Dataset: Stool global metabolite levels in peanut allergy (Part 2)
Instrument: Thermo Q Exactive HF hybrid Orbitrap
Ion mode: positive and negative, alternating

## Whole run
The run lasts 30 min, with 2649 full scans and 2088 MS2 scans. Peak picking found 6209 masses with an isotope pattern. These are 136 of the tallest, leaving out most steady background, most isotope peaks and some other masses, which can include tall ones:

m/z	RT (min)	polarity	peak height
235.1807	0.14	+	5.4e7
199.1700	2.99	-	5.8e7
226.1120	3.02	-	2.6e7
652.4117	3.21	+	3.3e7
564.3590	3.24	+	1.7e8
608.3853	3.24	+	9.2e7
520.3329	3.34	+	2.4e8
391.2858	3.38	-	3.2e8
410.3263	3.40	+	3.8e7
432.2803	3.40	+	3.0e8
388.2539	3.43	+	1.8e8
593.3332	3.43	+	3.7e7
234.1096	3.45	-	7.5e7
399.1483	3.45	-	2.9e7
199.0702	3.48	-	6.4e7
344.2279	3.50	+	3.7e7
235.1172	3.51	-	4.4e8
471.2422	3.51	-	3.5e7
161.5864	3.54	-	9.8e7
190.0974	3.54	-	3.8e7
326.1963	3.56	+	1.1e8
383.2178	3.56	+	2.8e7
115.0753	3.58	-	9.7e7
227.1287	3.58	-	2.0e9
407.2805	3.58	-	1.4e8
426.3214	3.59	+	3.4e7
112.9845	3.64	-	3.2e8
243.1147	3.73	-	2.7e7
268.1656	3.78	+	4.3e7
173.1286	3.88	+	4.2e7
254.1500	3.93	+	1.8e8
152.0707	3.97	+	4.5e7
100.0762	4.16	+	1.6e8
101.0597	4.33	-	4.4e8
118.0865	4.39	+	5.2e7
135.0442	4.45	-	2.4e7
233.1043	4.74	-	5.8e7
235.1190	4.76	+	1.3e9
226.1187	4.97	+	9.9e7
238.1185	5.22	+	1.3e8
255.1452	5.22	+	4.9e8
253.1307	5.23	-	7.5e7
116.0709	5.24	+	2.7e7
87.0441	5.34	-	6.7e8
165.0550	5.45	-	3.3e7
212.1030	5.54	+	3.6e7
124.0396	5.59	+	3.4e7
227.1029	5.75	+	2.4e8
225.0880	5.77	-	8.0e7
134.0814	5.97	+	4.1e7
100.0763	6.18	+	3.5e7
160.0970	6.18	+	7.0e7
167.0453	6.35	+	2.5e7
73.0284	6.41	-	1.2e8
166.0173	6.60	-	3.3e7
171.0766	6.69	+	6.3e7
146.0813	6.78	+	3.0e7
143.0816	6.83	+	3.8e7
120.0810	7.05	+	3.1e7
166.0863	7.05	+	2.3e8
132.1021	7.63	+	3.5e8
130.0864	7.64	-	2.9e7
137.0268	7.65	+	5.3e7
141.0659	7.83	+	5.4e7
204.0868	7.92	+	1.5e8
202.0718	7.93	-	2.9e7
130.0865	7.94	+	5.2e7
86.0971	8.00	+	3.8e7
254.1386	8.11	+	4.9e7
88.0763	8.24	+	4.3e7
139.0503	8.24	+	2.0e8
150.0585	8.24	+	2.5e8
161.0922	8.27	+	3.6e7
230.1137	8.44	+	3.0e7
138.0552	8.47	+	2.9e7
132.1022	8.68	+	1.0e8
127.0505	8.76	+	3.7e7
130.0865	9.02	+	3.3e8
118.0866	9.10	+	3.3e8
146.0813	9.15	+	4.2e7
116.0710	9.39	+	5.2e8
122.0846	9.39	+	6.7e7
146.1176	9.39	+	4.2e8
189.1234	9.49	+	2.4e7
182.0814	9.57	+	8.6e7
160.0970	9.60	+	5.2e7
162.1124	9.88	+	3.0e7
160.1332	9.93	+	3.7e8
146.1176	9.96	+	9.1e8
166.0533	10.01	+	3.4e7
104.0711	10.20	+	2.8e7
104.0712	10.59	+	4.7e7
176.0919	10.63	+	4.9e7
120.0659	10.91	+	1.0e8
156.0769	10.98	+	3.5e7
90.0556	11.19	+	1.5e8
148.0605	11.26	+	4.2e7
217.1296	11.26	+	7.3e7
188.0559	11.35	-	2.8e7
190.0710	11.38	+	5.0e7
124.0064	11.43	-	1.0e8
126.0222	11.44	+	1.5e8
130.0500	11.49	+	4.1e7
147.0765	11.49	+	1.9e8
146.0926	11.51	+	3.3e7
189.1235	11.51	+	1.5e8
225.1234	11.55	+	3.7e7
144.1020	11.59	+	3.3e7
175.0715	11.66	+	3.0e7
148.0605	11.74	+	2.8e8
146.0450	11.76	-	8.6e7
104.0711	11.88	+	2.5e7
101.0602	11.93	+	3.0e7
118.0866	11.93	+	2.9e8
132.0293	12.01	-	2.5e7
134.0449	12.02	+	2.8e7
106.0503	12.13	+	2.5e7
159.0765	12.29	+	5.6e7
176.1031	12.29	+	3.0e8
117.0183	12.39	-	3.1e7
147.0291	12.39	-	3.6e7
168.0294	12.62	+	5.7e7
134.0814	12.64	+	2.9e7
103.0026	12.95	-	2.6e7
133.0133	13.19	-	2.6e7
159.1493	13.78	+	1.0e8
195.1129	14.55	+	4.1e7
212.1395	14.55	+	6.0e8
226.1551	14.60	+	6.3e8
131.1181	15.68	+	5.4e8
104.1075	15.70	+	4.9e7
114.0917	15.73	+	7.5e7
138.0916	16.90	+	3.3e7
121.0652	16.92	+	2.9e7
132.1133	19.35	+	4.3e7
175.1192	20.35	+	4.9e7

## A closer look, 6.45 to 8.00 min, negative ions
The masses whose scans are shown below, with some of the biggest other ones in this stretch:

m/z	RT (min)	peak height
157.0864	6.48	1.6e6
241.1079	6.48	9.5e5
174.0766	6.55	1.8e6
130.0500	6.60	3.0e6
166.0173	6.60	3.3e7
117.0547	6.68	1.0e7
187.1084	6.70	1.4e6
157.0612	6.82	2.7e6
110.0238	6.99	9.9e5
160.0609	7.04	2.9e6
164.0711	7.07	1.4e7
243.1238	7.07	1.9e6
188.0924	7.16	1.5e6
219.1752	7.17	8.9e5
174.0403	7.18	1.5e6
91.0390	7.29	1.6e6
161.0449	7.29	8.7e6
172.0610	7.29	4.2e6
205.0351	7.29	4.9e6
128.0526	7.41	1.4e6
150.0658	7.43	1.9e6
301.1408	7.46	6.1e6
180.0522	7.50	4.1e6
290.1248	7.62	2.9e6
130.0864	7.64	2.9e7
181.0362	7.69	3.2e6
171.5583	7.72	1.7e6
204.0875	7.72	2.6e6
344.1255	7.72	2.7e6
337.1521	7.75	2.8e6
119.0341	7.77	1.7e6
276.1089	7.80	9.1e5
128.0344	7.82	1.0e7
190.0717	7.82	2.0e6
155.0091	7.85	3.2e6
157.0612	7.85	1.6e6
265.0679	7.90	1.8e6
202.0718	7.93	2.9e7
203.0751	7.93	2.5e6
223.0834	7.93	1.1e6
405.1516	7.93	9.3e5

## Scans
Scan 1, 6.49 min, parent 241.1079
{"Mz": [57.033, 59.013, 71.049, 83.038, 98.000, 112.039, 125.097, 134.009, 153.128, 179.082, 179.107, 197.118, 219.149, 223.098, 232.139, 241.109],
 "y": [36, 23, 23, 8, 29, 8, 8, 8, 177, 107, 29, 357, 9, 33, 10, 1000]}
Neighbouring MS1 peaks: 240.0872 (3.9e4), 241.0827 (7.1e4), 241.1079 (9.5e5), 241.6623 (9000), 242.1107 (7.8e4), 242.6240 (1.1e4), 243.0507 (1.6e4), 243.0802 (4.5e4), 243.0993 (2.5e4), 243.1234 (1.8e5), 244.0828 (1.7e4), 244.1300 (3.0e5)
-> Tentative composition C12H17O5-. This spectrum alone may not be enough to confirm it.
Peak assignments:
- 179.107 C11H15O2-
- 197.118 C11H17O3-
- 223.098 C12H15O4-
- 241.109 C12H17O5- precursor

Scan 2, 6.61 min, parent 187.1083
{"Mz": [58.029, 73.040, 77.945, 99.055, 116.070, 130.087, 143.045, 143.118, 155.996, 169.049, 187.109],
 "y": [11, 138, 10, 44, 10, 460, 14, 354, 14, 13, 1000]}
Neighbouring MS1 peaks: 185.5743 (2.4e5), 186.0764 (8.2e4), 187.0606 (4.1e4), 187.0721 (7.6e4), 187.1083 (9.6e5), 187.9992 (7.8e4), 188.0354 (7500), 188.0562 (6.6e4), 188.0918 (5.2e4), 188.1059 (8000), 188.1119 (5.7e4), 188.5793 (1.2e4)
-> Tentative composition C8H15N2O3-. This spectrum alone may not be enough to confirm it.
Candidates for C8H16N2O3 [M-H]-, with the chance of each:
- 3-(3-acetamidopropylamino)propanoic acid, CC(=O)NCCCNCCC(=O)O (28%)
- N-alpha-acetyllysine, CC(=O)NC(CCCCN)C(=O)O (4%)
- something else (68%)
Peak assignments:
- 130.087 C6H12NO2-
- 143.118 C7H15N2O-
- 187.109 C8H15N2O3- precursor

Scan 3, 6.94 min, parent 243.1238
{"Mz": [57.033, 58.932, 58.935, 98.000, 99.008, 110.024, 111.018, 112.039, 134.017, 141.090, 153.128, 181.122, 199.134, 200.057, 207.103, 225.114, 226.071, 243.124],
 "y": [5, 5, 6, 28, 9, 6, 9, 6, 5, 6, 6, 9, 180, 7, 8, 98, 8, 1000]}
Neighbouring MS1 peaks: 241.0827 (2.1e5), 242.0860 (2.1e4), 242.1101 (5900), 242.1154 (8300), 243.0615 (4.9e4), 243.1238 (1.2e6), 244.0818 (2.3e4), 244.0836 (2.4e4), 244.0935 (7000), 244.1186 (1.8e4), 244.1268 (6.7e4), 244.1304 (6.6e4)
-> C12H19O5-; most likely C12H20O5 as [M-H]-. No structure assigned.
Candidates for C12H20O5 [M-H]-, with the chance of each:
- 4-Oxododecanedioic acid, O=C(O)CCCCCCCC(=O)CCC(=O)O (10%)
- something else (90%)
Peak assignments:
- 199.134 C11H19O3-
- 207.103 C12H15O3-
- 225.114 C12H17O4-
- 243.124 C12H19O5- precursor

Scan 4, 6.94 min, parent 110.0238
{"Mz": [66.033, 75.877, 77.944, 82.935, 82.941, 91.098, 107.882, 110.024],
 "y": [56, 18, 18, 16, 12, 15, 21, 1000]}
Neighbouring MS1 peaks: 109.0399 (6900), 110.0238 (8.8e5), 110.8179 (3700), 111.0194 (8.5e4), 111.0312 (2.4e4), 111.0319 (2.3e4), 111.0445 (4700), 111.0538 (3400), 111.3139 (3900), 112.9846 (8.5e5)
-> Reads as inorganic or metal-containing ion.

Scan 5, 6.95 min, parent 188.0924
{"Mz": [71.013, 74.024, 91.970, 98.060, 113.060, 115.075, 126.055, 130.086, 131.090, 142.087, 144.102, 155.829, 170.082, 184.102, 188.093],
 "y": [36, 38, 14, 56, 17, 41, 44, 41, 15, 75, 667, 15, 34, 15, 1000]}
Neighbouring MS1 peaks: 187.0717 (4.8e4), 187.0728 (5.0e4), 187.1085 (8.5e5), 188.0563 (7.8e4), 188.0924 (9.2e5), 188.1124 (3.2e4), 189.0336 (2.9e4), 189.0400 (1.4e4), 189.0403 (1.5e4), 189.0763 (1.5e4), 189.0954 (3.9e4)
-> Tentative composition C8H14NO4-. This spectrum alone may not be enough to confirm it.
Peak assignments:
- 126.055 C6H8NO2-
- 142.087 C7H12NO2-
- 144.102 C7H14NO2-
- 170.082 C8H12NO3-
- 188.093 C8H14NO4- precursor

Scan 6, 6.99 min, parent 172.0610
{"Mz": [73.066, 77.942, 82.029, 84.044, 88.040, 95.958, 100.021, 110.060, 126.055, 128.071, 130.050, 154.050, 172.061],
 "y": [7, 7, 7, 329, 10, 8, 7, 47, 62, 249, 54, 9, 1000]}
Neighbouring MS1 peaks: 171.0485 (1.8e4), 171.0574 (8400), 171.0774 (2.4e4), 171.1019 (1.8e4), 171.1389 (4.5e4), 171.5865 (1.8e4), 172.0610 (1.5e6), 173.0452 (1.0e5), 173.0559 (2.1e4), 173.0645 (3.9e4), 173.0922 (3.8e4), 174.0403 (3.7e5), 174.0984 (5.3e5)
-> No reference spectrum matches. Formula: undetermined. Neutral losses: C2H2O to 130.050, CO2 to 128.071, CH2O2 to 126.055.

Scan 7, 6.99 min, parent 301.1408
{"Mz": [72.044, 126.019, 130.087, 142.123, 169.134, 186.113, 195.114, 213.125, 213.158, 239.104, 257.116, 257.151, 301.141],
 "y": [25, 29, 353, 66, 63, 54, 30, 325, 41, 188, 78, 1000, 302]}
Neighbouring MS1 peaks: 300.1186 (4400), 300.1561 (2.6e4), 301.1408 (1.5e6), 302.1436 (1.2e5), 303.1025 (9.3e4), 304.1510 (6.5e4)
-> C13H21N2O6-; most likely C13H22N2O6 as [M-H]-. No structure assigned.
Peak assignments:
- 142.123 C8H16NO-
- 169.134 C9H17N2O-
- 186.113 C9H16NO3-
- 213.125 C10H17N2O3-
- 239.104 C11H15N2O4-
- 257.151 C12H21N2O4-
- 301.141 C13H21N2O6- precursor

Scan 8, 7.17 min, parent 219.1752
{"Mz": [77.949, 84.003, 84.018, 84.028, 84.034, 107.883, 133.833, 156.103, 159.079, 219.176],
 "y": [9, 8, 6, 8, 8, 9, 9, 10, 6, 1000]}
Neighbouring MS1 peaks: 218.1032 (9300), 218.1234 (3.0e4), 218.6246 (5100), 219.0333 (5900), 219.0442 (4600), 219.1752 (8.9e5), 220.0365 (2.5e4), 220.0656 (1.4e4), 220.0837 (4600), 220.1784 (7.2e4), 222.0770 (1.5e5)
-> Ion formula C15H23O-; adduct and structure open. A better scan would help confirm this.

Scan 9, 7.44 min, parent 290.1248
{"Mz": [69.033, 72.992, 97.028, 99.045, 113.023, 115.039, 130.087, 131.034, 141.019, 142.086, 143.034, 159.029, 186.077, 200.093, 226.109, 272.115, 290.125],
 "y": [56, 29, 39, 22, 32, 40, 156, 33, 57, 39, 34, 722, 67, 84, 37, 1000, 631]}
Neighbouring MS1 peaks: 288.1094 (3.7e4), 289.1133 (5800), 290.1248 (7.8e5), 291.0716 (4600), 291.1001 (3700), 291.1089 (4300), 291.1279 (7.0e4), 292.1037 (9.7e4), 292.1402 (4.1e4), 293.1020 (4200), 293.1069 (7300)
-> Tentative composition C12H20NO7-.
Peak assignments:
- 159.029 C6H7O5-
- 186.077 C8H12NO4-
- 200.093 C9H14NO4-
- 272.115 C12H18NO6-
- 290.125 C12H20NO7- precursor

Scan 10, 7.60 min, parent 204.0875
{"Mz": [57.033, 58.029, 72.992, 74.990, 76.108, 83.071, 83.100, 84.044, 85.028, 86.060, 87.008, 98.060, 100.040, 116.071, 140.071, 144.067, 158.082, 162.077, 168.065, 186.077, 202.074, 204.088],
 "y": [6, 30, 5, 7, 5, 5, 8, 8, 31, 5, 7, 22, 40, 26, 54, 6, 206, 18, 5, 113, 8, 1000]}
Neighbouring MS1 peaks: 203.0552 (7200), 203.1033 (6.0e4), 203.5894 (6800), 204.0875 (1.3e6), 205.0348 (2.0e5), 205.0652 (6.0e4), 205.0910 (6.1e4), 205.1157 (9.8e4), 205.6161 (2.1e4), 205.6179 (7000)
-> Ion formula C8H14NO5-; adduct and structure open. A better scan would help confirm this.
Peak assignments:
- 100.040 C4H6NO2-
- 140.071 C7H10NO2-
- 158.082 C7H12NO3-
- 162.077 C6H12NO4-
- 186.077 C8H12NO4-
- 204.088 C8H14NO5- precursor

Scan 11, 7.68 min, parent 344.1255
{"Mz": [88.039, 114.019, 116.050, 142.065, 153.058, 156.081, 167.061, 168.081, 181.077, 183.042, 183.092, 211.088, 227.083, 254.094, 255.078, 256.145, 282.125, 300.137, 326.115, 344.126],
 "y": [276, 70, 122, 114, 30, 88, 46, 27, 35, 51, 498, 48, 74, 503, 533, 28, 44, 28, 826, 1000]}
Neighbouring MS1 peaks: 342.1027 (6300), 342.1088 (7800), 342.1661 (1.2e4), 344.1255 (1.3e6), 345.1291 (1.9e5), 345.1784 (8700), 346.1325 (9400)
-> Formula C17H19N3O5 ([M-H]-), rings plus double bonds: 10. No structure assigned.
Peak assignments:
- 156.081 C11H10N-
- 181.077 C12H9N2-
- 183.042 C7H7N2O4-
- 183.092 C12H11N2-
- 211.088 C13H11N2O-
- 227.083 C13H11N2O2-
- 254.094 C14H12N3O2-
- 255.078 C14H11N2O3-
- 282.125 C16H16N3O2-
- 326.115 C17H16N3O4-
- 344.126 C17H18N3O5- precursor

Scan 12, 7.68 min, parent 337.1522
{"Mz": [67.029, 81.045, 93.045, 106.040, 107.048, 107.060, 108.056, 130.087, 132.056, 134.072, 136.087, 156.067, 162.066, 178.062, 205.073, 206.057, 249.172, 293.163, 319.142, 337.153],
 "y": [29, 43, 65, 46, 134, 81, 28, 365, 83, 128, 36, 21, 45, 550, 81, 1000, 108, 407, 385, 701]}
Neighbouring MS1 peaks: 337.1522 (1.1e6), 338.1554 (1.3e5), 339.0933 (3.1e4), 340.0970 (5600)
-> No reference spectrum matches. Formula candidates: C15H21N4O5-, score 0.86. If right, neutral C15H22N4O5, [M-H]-. If C15H21N4O5-: fragments: 319.142 C15H19N4O4-, 293.163 C14H21N4O3-, 249.172 C13H21N4O-, 206.057 C9H8N3O3-, 205.073 C9H9N4O2-, 178.062 C8H8N3O2-, 134.072 C7H8N3-. Neutral losses: H2O to 319.142, CO2 to 293.163, C8H13NO5 to 134.072.

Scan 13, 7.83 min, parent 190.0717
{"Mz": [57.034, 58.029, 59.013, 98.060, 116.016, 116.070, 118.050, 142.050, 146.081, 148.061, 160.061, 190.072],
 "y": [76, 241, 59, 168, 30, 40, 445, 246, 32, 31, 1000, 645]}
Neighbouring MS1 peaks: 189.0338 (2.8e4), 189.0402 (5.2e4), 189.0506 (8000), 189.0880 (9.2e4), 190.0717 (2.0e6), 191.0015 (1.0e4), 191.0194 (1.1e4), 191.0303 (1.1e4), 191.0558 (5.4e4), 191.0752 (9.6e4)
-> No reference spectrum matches. Formula: undetermined. Neutral losses: CH2O to 160.061, C5H8O4 to 58.029.

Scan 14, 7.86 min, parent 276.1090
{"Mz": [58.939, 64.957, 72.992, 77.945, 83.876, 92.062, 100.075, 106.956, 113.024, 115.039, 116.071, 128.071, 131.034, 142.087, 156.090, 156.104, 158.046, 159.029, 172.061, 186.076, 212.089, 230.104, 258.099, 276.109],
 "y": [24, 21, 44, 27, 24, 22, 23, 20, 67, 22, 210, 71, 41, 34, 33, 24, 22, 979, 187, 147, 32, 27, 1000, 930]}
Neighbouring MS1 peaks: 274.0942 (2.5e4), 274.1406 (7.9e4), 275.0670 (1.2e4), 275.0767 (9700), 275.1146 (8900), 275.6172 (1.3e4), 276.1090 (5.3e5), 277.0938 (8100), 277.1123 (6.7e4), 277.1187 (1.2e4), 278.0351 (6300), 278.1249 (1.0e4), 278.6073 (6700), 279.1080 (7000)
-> Ion formula C11H18NO7-; adduct and structure open.
Peak assignments:
- 113.024 C5H5O3-
- 116.071 C5H10NO2-
- 159.029 C6H7O5-
- 172.061 C7H10NO4-
- 258.099 C11H16NO6-
- 276.109 C11H18NO7- precursor

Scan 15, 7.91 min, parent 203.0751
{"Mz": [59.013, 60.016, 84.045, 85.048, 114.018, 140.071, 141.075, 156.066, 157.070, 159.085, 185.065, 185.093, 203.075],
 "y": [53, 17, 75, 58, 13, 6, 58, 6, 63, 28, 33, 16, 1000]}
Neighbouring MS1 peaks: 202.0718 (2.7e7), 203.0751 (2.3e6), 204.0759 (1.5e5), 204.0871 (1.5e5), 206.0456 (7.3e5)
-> Tentative composition C8H12NO5-. What was isolated is the M+1 isotope of that ion.

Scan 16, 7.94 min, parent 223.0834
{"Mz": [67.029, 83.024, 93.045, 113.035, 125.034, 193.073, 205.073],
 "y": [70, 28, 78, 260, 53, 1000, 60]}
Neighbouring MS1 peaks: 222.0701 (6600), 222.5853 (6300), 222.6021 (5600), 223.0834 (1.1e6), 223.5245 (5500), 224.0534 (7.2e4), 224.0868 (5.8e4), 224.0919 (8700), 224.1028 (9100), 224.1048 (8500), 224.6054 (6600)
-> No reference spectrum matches. Formula candidates: C9H11N4O3-, score 0.38. Neutral losses: CH2O to 193.073.

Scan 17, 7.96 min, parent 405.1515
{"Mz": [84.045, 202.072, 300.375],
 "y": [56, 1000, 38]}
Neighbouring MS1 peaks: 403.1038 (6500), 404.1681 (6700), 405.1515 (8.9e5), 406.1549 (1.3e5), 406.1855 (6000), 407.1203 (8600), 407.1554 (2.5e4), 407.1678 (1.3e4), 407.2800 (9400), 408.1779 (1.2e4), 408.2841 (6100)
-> Ion formula C16H25N2O10-; adduct and structure open.
Peak assignments:
- 202.072 C8H12NO5-

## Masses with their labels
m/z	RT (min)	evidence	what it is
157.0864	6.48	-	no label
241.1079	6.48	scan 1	tentatively C12H17O5-
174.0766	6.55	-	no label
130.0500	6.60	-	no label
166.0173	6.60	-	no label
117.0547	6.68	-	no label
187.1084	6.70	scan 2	tentatively C8H15N2O3-
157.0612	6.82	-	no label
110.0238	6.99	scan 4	probably an inorganic or metal-containing ion
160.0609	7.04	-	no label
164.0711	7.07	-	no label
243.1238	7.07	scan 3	probably C12H20O5 [M-H]-
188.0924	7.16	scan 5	tentatively C8H14NO4-
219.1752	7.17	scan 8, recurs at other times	probably C15H23O- (perhaps background, or a peak's tail)
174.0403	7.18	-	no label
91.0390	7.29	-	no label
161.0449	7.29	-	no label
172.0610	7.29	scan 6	no label
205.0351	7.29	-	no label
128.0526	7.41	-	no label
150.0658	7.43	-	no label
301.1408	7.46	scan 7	probably C13H22N2O6 [M-H]-
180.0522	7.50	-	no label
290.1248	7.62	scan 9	tentatively C12H20NO7-
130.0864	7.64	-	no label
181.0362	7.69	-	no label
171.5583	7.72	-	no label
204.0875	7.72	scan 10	probably C8H14NO5-
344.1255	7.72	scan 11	probably C17H19N3O5 [M-H]-
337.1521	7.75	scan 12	no label
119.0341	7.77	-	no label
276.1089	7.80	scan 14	C11H18NO7-
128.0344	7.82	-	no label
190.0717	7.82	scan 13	no label
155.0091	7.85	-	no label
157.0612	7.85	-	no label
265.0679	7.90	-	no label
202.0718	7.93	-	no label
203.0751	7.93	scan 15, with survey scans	probably an isotope peak of 202.0718
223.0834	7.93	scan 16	no label
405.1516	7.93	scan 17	C16H25N2O10-